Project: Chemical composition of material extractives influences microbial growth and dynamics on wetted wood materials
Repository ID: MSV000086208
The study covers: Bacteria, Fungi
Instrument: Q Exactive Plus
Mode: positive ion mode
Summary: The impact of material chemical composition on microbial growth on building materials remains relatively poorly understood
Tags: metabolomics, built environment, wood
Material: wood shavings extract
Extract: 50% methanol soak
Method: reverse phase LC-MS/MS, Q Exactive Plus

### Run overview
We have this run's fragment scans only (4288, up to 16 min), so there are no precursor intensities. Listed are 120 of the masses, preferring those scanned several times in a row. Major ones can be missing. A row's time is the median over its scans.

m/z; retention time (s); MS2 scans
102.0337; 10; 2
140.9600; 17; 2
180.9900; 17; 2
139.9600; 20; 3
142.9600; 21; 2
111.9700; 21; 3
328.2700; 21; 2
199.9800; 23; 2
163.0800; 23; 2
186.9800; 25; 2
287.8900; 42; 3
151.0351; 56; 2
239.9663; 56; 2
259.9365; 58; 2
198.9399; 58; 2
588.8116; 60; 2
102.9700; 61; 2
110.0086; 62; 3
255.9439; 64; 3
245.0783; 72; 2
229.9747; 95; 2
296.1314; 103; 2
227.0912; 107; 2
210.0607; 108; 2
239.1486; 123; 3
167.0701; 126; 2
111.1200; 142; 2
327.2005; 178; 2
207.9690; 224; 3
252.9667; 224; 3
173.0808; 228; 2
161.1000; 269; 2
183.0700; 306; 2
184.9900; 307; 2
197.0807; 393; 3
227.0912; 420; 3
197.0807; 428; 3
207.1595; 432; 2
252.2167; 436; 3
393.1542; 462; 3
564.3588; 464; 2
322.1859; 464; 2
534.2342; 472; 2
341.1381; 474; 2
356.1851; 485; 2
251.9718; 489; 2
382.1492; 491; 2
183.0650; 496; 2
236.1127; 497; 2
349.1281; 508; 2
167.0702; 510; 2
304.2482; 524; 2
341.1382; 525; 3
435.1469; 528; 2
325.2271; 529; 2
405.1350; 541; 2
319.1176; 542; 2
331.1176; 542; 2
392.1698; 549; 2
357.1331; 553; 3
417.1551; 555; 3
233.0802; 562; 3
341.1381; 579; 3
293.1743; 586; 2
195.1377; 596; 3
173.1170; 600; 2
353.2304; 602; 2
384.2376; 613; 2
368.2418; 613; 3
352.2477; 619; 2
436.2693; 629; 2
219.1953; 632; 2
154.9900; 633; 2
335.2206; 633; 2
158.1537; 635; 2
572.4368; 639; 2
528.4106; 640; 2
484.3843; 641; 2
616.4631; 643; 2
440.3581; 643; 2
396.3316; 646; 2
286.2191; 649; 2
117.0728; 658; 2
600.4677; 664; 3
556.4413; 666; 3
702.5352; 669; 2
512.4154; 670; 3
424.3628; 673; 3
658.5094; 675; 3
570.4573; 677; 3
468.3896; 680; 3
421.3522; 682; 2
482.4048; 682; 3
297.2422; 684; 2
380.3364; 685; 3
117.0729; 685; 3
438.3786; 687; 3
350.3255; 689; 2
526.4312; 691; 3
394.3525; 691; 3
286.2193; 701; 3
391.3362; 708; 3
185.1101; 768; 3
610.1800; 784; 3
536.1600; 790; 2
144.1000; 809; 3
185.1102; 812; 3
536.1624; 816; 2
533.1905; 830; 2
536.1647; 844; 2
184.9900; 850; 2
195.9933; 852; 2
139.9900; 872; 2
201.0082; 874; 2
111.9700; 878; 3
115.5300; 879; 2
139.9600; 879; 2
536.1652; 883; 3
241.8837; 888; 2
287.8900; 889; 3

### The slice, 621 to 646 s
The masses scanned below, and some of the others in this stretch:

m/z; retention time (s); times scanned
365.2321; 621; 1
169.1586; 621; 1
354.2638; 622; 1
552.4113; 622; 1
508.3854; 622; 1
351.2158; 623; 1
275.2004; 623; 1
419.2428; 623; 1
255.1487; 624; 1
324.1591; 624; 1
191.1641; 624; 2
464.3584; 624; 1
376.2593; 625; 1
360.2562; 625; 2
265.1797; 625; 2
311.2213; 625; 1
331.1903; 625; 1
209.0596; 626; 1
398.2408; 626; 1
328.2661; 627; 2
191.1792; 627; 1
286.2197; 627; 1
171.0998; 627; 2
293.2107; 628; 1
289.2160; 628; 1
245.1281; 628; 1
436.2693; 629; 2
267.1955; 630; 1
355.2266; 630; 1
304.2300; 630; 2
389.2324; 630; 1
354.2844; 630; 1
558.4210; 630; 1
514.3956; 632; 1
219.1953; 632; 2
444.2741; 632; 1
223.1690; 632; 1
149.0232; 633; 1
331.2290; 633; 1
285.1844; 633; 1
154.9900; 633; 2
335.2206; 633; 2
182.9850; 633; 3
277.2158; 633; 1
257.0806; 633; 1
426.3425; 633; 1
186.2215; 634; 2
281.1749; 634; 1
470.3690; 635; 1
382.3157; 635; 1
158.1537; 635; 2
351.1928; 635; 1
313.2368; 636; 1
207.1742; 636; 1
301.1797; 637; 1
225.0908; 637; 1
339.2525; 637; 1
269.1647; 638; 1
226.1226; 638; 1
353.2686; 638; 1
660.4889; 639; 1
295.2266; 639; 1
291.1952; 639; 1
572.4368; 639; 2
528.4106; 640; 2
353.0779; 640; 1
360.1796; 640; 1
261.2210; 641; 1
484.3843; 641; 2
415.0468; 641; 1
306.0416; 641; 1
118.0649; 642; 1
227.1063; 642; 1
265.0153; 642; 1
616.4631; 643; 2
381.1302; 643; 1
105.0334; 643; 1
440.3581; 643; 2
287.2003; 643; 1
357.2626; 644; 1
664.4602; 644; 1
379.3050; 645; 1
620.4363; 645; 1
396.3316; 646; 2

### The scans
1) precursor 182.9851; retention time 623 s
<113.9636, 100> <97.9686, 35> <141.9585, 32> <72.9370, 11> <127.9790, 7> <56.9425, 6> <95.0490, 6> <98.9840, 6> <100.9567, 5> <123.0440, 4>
Reads as inorganic or metal-containing ion. Estimated probability 0.80.

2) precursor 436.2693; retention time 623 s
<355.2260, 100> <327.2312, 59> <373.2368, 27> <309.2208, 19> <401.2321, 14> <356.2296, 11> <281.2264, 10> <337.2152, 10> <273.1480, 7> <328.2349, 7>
Mass differences fit H2O + NH3 to 401.2321. Fragment formulas: 373.2368 C23H33O4+, 355.2260 C23H31O3+, 327.2312 C22H31O2+, 309.2208 C22H29O+. [M+NH4]+ of C24H34O6; a weak lead is CC(C)C1=CC23CCC4C(C)(C(=O)O)CCCC4(C)C2CC1C(C(=O)O)C3C(=O)O or something close to it. Estimated probability 0.50.
Chance of each structure for C24H34O6 [M+NH4]+:
CC(C)C1=CC23CCC4C(C)(C(=O)O)CCCC4(C)C2CC1C(C(=O)O)C3C(=O)O (0.36)
CC(C)C1=CC23CCC4C(C)(C(=O)O)CCCC4(C)C2CC1C(OC=O)C3C(=O)O (0.06)
CC(C)C12C=C3C(CC4C(C)(C(=O)O)CCCC4(C)C3CC1)C(C(=O)O)C2C(=O)O (0.04)
other (0.54)

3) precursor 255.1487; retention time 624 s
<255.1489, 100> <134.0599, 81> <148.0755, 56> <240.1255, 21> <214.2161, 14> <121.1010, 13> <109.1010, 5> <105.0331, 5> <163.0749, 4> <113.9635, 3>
Tentative composition C16H19N2O+. Estimated probability 0.69.
Chance of each structure for C16H18N2O [M+H]+:
N,N-dimethyl-4-[4-(methylamino)benzoyl]aniline, CNc1ccc(C(=O)c2ccc(N(C)C)cc2)cc1 (0.48)
other (0.52)

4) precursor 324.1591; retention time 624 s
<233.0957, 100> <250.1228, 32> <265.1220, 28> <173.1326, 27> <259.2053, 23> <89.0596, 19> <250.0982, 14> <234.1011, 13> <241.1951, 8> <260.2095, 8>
Mass differences fit C3H9NO2 to 233.0957. Assigned product ions: 265.1220 C18H17O2+, 250.1228 C17H16NO+, 233.0957 C17H13O+. Tentative composition C20H22NO3+. Estimated probability 0.51.

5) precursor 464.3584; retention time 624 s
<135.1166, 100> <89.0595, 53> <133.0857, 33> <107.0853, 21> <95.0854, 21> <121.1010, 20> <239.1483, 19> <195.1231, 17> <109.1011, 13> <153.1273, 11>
Tentative formulas, best first: C24H50NO7+, score 0.75. The first would be C24H46O7 as [M+NH4]+. Assuming C24H50NO7+: assigned ions: 135.1166 C10H15+, 121.1010 C9H13+, 107.0853 C8H11+, 95.0854 C7H11+.

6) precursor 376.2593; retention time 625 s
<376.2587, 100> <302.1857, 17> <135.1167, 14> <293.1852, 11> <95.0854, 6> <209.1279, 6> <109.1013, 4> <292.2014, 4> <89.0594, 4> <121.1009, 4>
Ion C21H34N3O3+, likely [M+H]+ of C21H33N3O3; structure open. Estimated probability 0.94.
Chance of each structure for C21H33N3O3 [M+H]+:
CC(C)(C)C(=O)Nc1cc(NC(=O)C(C)(C)C)cc(NC(=O)C(C)(C)C)c1 (0.39)
N-[3,5-bis(2-methylbutanoylamino)phenyl]-2-methylbutanamide, CCC(C)C(=O)Nc1cc(NC(=O)C(C)CC)cc(NC(=O)C(C)CC)c1 (0.05)
other (0.56)

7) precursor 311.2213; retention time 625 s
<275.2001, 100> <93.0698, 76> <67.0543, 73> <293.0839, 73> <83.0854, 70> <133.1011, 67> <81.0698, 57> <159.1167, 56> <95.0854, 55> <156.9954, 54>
The ion is C18H31O4+. Estimated probability 1.00.

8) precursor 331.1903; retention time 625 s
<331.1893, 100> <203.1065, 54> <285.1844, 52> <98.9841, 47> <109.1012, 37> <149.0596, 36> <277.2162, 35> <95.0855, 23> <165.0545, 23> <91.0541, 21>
The ion is C20H27O4+. Estimated probability 1.00.

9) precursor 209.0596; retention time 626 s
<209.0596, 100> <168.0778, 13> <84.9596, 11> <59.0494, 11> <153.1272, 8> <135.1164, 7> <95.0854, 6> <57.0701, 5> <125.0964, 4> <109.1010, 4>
Tentative composition C14H9O2+. Possibly formed in the source.

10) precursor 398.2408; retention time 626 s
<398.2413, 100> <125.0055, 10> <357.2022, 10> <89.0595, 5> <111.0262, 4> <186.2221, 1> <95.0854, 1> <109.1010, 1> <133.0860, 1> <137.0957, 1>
Elutes with scan 6, and the two masses fit one molecule, C21H33N3O3, as [M+H]+ there and [M+Na]+ here. The ion is then C21H33N3NaO3+.

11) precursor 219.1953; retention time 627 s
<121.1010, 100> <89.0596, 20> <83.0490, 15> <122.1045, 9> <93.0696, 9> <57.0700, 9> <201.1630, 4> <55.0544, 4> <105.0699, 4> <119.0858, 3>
Fragment formulas: 121.1010 C9H13+, 93.0696 C7H9+, 83.0490 C5H7O+. Ion C12H27O3+, likely [M+H]+ of C12H26O3; structure open. Estimated probability 0.94.
Chance of each structure for C12H26O3 [M+H]+:
8,8-Dimethoxy-2,6-dimethyl-2-octanol, COC(CC(C)CCCC(C)(C)O)OC (0.19)
other (0.81)

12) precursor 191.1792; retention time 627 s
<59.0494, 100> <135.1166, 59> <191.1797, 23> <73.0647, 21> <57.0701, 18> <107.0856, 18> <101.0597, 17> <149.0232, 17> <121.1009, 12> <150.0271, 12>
Mass differences fit C4H8 to 135.1166. The ion is C14H23+. Possibly formed in the source. Some main peaks are unassigned, so the spectrum may be mixed.

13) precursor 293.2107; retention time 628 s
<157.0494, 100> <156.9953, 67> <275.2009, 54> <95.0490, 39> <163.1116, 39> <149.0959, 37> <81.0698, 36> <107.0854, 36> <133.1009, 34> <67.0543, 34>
Mass differences fit H2O to 275.2009. The ion is C18H29O3+. Estimated probability 1.00.
Chance of each structure for C18H28O3 [M+H]+:
FA 18:4+1O, CCC=CCC1C(=O)C=CC1CCCCCCCC(=O)O (0.07)
other (0.93)

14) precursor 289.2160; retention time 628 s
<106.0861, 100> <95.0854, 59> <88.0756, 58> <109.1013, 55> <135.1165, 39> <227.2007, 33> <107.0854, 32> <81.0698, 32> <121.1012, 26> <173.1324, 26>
The ion is C19H29O2+. Estimated probability 1.00.

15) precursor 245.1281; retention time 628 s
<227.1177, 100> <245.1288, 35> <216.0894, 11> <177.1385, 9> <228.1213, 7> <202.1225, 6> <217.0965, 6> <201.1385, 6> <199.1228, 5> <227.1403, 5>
Peaks explained: 227.1177 C14H15N2O+, 217.0965 C12H13N2O2+, 202.1225 C13H16NO+, 201.1385 C13H17N2+. The ion is C14H17N2O2+. Estimated probability 1.00.

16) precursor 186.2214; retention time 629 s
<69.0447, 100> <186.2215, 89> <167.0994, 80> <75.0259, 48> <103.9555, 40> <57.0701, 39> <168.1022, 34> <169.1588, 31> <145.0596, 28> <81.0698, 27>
Tentative composition C12H28N+. This scan alone may not settle the call. Some main peaks are unassigned, so the spectrum may be mixed.

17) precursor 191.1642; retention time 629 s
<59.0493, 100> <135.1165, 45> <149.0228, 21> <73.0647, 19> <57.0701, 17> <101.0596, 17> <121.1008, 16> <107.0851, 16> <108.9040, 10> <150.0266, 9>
Ion C10H23O3+, likely [M+H]+ of C10H22O3; structure open. Estimated probability 0.90.
Chance of each structure for C10H22O3 [M+H]+:
1-(1-butoxypropan-2-yloxy)propan-2-ol, CCCCOCC(C)OCC(C)O (0.17)
3-(3-butoxypropoxy)propan-1-ol, CCCCOCCCOCCCO (in silico) (0.03)
other (0.80)

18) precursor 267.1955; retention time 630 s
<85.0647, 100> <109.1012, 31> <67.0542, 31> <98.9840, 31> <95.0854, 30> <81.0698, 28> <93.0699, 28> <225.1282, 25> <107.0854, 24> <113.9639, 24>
Peaks explained: 109.1012 C8H13+, 85.0647 C5H9O+, 67.0542 C5H7+. Ion C16H27O3+, likely [M+H]+ of C16H26O3; structure open. Estimated probability 0.84.

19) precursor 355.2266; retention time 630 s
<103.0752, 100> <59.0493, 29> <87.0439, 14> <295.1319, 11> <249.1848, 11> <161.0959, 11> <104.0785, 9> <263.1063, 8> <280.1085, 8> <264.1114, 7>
Tentative composition C23H31O3+. Estimated probability 0.65.

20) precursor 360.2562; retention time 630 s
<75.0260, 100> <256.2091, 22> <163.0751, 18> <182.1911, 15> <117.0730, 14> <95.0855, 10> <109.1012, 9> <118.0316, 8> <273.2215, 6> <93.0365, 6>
Tentative formulas, best first: C19H38NO3S+, score 0.84. The first would be C19H37NO3S as [M+H]+. Assuming C19H38NO3S+: assigned ions: 256.2091 C15H30NS+, 75.0260 C3H7S+.

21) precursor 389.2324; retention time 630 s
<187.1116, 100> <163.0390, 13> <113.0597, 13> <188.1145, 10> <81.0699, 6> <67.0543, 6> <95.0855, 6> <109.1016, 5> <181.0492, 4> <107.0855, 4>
Small ions: 113.0597 C6H9O2+, 95.0855 C7H11+, 81.0699 C6H9+, 67.0543 C5H7+. Tentative formulas, best first: C23H33O5+, score 0.62.

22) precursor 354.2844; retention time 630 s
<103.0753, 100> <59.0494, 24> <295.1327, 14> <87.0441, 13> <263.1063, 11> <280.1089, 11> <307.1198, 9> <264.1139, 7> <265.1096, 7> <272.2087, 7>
Assigned product ions: 103.0753 C5H11O2+, 87.0441 C4H7O2+, 59.0494 C3H7O+. [M+NH4]+ of C17H36O6; best candidate, uncertain: CCCCOCCOCCOCOCCOCCOCCCC. Estimated probability 0.50.
Chance of each structure for C17H36O6 [M+NH4]+:
CCCCOCCOCCOCOCCOCCOCCCC (0.50)
CC(C)COCCOCCOCOCCOCCOCC(C)C (0.06)
other (0.44)

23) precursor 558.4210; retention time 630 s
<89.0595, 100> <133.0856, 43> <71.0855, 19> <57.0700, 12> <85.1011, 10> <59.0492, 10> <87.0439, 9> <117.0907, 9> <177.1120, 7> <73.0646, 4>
[M+NH4]+ of C27H56O10; best candidate, uncertain: CCCCCCCCCOCCOCCOCCOCCOCCOCCOCCOCCOCCO. Estimated probability 0.54.
Chance of each structure for C27H56O10 [M+NH4]+:
CCCCCCCCCOCCOCCOCCOCCOCCOCCOCCOCCOCCO (0.54)
other (0.46)

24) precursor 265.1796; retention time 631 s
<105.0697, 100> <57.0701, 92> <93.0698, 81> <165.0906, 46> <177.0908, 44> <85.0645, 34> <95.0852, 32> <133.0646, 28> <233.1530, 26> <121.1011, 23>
Peaks explained: 177.0908 C11H13O2+, 165.0906 C10H13O2+, 105.0697 C8H9+, 93.0698 C7H9+, 85.0645 C5H9O+, 57.0701 C4H9+. The ion is C16H25O3+. Estimated probability 1.00. Likely class: Prenol lipids.

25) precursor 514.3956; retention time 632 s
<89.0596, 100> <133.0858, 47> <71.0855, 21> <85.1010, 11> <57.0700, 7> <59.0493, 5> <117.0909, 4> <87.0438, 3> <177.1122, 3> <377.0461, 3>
Ion C25H56NO9+, likely [M+NH4]+ of C25H52O9; structure open. Estimated probability 0.96.
Chance of each structure for C25H52O9 [M+NH4]+:
CCCCCCCCCOCCOCCOCCOCCOCCOCCOCCOCCO (0.46)
CC(C)CCCCCCOCCOCCOCCOCCOCCOCCOCCOCCO (in silico) (0.03)
other (0.51)

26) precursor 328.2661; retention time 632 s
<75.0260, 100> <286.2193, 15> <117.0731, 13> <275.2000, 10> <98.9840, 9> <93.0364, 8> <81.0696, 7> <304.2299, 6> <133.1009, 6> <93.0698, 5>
Mass differences fit C3H6 to 286.2193. Small ions: 93.0698 C7H9+, 81.0696 C6H9+. Tentative formulas, best first: C19H38NOS+, score 0.18.

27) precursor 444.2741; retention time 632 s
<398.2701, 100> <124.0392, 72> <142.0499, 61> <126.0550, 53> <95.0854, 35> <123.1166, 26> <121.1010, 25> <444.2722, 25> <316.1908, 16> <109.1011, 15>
Ion C26H38NO5+, likely [M+H]+ of C26H37NO5; structure open. Estimated probability 0.82.
Chance of each structure for C26H37NO5 [M+H]+:
CC(C)C1=CC23CCC4C(C)(C(=O)O)CCCC4(C)C2CC1C1C(=O)N(CCO)C(=O)C13 (0.51)
other (0.49)

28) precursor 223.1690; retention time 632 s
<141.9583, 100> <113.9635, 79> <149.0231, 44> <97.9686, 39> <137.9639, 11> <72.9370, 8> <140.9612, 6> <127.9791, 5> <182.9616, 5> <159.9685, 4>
The ion is C14H23O2+. This scan alone may not settle the call. Some main peaks are unassigned, so the spectrum may be mixed.

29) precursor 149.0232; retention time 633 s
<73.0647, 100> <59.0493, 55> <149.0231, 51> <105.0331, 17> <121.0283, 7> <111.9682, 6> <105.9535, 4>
Mass differences fit CO2 to 105.0331. Tentative composition C8H5O3+. Possibly formed in the source. Some main peaks are unassigned, so the spectrum may be mixed.

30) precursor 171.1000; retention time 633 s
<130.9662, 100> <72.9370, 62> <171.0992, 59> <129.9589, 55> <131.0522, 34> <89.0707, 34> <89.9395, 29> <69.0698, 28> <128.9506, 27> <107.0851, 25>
Mass differences fit CH2O2 + H2O to 107.0851. Small ions: 107.0851 C8H11+, 69.0698 C5H9+.

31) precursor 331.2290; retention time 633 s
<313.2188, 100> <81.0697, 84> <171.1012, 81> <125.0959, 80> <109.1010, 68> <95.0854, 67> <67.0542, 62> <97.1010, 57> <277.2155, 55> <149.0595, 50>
Mass differences fit H2O to 313.2188. Small ions: 109.1010 C8H13+, 97.1010 C7H13+, 95.0854 C7H11+, 81.0697 C6H9+, 67.0542 C5H7+. Tentative formulas, best first: C18H35O3S+, score 0.36. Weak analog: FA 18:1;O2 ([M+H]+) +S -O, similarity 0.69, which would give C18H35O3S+.

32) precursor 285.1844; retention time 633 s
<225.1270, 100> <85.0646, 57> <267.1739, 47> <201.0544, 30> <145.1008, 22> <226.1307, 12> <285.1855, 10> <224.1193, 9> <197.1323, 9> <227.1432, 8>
The ion is C19H25O2+. Estimated probability 1.00.

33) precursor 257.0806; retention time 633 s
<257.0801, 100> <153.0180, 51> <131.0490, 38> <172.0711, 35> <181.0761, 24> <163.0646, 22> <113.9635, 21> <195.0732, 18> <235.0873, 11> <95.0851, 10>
Assigned ions: 153.0180 C7H5O4+, 131.0490 C9H7O+. [M+H]+ of C15H12O4; a weak lead is Pinocembrin, O=C1CC(c2ccccc2)Oc2cc(O)cc(O)c21 or something close to it.

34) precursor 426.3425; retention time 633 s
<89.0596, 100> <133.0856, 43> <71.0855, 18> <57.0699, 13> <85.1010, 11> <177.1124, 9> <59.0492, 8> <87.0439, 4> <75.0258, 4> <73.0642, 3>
[M+NH4]+ of C21H44O7; a weak lead is CCCCCCCCCOCCOCCOCCOCCOCCOCCO or something close to it. Estimated probability 0.51.
Chance of each structure for C21H44O7 [M+NH4]+:
CCCCCCCCCOCCOCCOCCOCCOCCOCCO (0.37)
CC(C)CCCCCCOCCOCCOCCOCCOCCOCCO (in silico) (0.04)
other (0.59)

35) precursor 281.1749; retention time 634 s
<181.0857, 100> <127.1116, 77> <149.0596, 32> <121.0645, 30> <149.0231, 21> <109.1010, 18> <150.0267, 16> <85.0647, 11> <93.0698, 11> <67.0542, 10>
Ion C16H25O4+, likely [M+H]+ of C16H24O4; structure open. Estimated probability 0.97.

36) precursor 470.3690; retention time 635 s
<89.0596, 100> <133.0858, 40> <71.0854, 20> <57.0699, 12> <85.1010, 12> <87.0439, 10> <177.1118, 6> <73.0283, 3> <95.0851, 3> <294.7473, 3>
Peaks explained: 133.0858 C6H13O3+, 89.0596 C4H9O2+, 71.0854 C5H11+. [M+NH4]+ of C23H48O8; a weak lead is CCCCCCCCCOCCOCCOCCOCCOCCOCCOCCO or something close to it. Estimated probability 0.52.
Chance of each structure for C23H48O8 [M+NH4]+:
CCCCCCCCCOCCOCCOCCOCCOCCOCCOCCO (0.41)
CCC(C)CCCCCOCCOCCOCCOCCOCCOCCOCCO (in silico) (0.03)
CC(C)CCCCCCOCCOCCOCCOCCOCCOCCOCCO (in silico) (0.03)
other (0.53)

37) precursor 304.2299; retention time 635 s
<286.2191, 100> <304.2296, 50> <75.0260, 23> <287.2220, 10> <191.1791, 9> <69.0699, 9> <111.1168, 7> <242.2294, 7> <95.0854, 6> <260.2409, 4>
Mass differences fit H2O to 286.2191. Tentative formulas, best first: C16H34NO2S+, score 0.56. The first would be C16H33NO2S as [M+H]+. Assuming C16H34NO2S+: assigned product ions: 286.2191 C16H32NOS+, 191.1791 C14H23+, 75.0260 C3H7S+.

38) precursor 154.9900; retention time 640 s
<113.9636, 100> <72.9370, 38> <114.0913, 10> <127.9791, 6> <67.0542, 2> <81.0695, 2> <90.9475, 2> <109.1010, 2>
Probably not a sample metabolite as such: iron adduct ion, FeC4H7N2O+. Estimated probability 0.96.

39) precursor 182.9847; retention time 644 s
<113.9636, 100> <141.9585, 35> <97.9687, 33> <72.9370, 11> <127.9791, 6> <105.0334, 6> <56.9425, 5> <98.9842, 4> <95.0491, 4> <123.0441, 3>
Reads as inorganic or metal-containing ion. Estimated probability 0.80.

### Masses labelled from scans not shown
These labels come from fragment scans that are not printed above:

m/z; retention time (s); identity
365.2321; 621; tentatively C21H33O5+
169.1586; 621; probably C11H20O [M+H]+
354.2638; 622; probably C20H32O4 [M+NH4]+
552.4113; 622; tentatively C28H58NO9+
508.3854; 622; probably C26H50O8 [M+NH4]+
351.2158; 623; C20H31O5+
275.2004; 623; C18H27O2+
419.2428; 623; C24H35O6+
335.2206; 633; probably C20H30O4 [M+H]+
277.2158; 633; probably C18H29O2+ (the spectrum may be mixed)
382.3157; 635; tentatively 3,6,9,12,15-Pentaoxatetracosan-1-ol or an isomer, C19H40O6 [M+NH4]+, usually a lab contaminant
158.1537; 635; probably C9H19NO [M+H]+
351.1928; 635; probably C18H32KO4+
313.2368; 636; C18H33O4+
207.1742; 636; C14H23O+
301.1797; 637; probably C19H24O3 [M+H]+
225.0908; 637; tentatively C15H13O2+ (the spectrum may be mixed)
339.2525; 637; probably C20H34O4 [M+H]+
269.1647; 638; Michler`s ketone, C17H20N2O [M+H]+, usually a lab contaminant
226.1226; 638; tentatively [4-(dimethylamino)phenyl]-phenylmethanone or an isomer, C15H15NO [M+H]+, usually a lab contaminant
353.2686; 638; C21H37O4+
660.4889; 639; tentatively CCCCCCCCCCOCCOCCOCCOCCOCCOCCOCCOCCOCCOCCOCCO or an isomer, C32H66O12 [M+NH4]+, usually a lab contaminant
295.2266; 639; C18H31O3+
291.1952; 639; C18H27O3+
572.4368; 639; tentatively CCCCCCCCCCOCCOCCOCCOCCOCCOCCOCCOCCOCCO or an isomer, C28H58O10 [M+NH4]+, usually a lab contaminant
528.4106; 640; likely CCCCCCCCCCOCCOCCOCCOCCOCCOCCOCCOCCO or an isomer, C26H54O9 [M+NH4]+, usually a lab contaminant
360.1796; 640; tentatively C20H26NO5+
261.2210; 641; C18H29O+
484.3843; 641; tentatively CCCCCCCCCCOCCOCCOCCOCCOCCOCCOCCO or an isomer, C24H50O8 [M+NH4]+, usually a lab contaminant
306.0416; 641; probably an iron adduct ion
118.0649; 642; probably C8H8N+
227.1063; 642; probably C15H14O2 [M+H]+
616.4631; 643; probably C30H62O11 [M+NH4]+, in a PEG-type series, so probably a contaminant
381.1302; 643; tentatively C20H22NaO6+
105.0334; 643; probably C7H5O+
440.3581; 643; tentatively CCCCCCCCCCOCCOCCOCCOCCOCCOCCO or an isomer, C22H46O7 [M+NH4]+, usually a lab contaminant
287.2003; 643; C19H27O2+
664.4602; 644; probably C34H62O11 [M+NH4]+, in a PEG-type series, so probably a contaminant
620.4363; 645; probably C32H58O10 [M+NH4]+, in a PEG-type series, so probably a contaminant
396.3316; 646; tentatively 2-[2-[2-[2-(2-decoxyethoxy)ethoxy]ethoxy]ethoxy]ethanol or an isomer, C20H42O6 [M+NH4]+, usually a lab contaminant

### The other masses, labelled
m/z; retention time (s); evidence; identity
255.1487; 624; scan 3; tentatively C16H19N2O+
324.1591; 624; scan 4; tentatively C20H22NO3+
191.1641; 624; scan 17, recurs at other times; probably C10H22O3 [M+H]+ (perhaps background, or a peak's tail)
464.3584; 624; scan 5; unlabelled
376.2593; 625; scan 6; probably C21H33N3O3 [M+H]+
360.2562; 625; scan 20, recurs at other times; unlabelled (perhaps background, or a peak's tail)
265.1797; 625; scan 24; C16H25O3+
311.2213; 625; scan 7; C18H31O4+
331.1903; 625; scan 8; C20H27O4+
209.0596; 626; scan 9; tentatively C14H9O2+
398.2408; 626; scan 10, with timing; probably [M+Na]+ of the molecule that gives 376.2593 (C21H33N3O3)
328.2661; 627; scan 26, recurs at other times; unlabelled (perhaps background, or a peak's tail)
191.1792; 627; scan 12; probably C14H23+ (the spectrum may be mixed)
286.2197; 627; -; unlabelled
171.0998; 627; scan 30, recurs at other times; unlabelled (perhaps background, or a peak's tail)
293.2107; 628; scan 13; C18H29O3+
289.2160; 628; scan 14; C19H29O2+
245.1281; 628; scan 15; C14H17N2O2+
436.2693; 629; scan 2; tentatively CC(C)C1=CC23CCC4C(C)(C(=O)O)CCCC4(C)C2CC1C(C(=O)O)C3C(=O)O or an isomer, C24H34O6 [M+NH4]+
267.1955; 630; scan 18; probably C16H26O3 [M+H]+
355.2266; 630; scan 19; tentatively C23H31O3+
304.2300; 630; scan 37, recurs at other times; unlabelled (perhaps background, or a peak's tail)
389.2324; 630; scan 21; unlabelled
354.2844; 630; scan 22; tentatively CCCCOCCOCCOCOCCOCCOCCCC, C17H36O6 [M+NH4]+, usually a lab contaminant
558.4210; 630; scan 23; tentatively CCCCCCCCCOCCOCCOCCOCCOCCOCCOCCOCCOCCO, C27H56O10 [M+NH4]+, usually a lab contaminant
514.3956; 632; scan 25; probably C25H52O9 [M+NH4]+, in a PEG-type series, so probably a contaminant
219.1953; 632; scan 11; probably C12H26O3 [M+H]+
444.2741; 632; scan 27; probably C26H37NO5 [M+H]+
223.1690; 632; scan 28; probably C14H23O2+ (the spectrum may be mixed)
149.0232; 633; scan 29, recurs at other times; tentatively C8H5O3+ (the spectrum may be mixed) (perhaps background, or a peak's tail)
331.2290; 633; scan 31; unlabelled
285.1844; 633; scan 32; C19H25O2+
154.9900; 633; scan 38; probably an iron adduct ion
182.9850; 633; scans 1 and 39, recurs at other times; probably an inorganic or metal-containing ion (perhaps background, or a peak's tail)
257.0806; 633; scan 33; tentatively Pinocembrin or an isomer, C15H12O4 [M+H]+
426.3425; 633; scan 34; tentatively CCCCCCCCCOCCOCCOCCOCCOCCOCCO or an isomer, C21H44O7 [M+NH4]+, usually a lab contaminant
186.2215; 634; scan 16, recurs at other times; tentatively C12H28N+ (the spectrum may be mixed) (perhaps background, or a peak's tail)
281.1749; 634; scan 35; probably C16H24O4 [M+H]+
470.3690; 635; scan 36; tentatively CCCCCCCCCOCCOCCOCCOCCOCCOCCOCCO or an isomer, C23H48O8 [M+NH4]+, usually a lab contaminant
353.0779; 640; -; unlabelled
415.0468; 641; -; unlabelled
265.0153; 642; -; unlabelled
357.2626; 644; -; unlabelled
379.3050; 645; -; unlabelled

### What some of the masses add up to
- At 625 s, 2 masses probably come from one molecule, C21H33N3O3: 376.2593 [M+H]+ and 398.2408 [M+Na]+.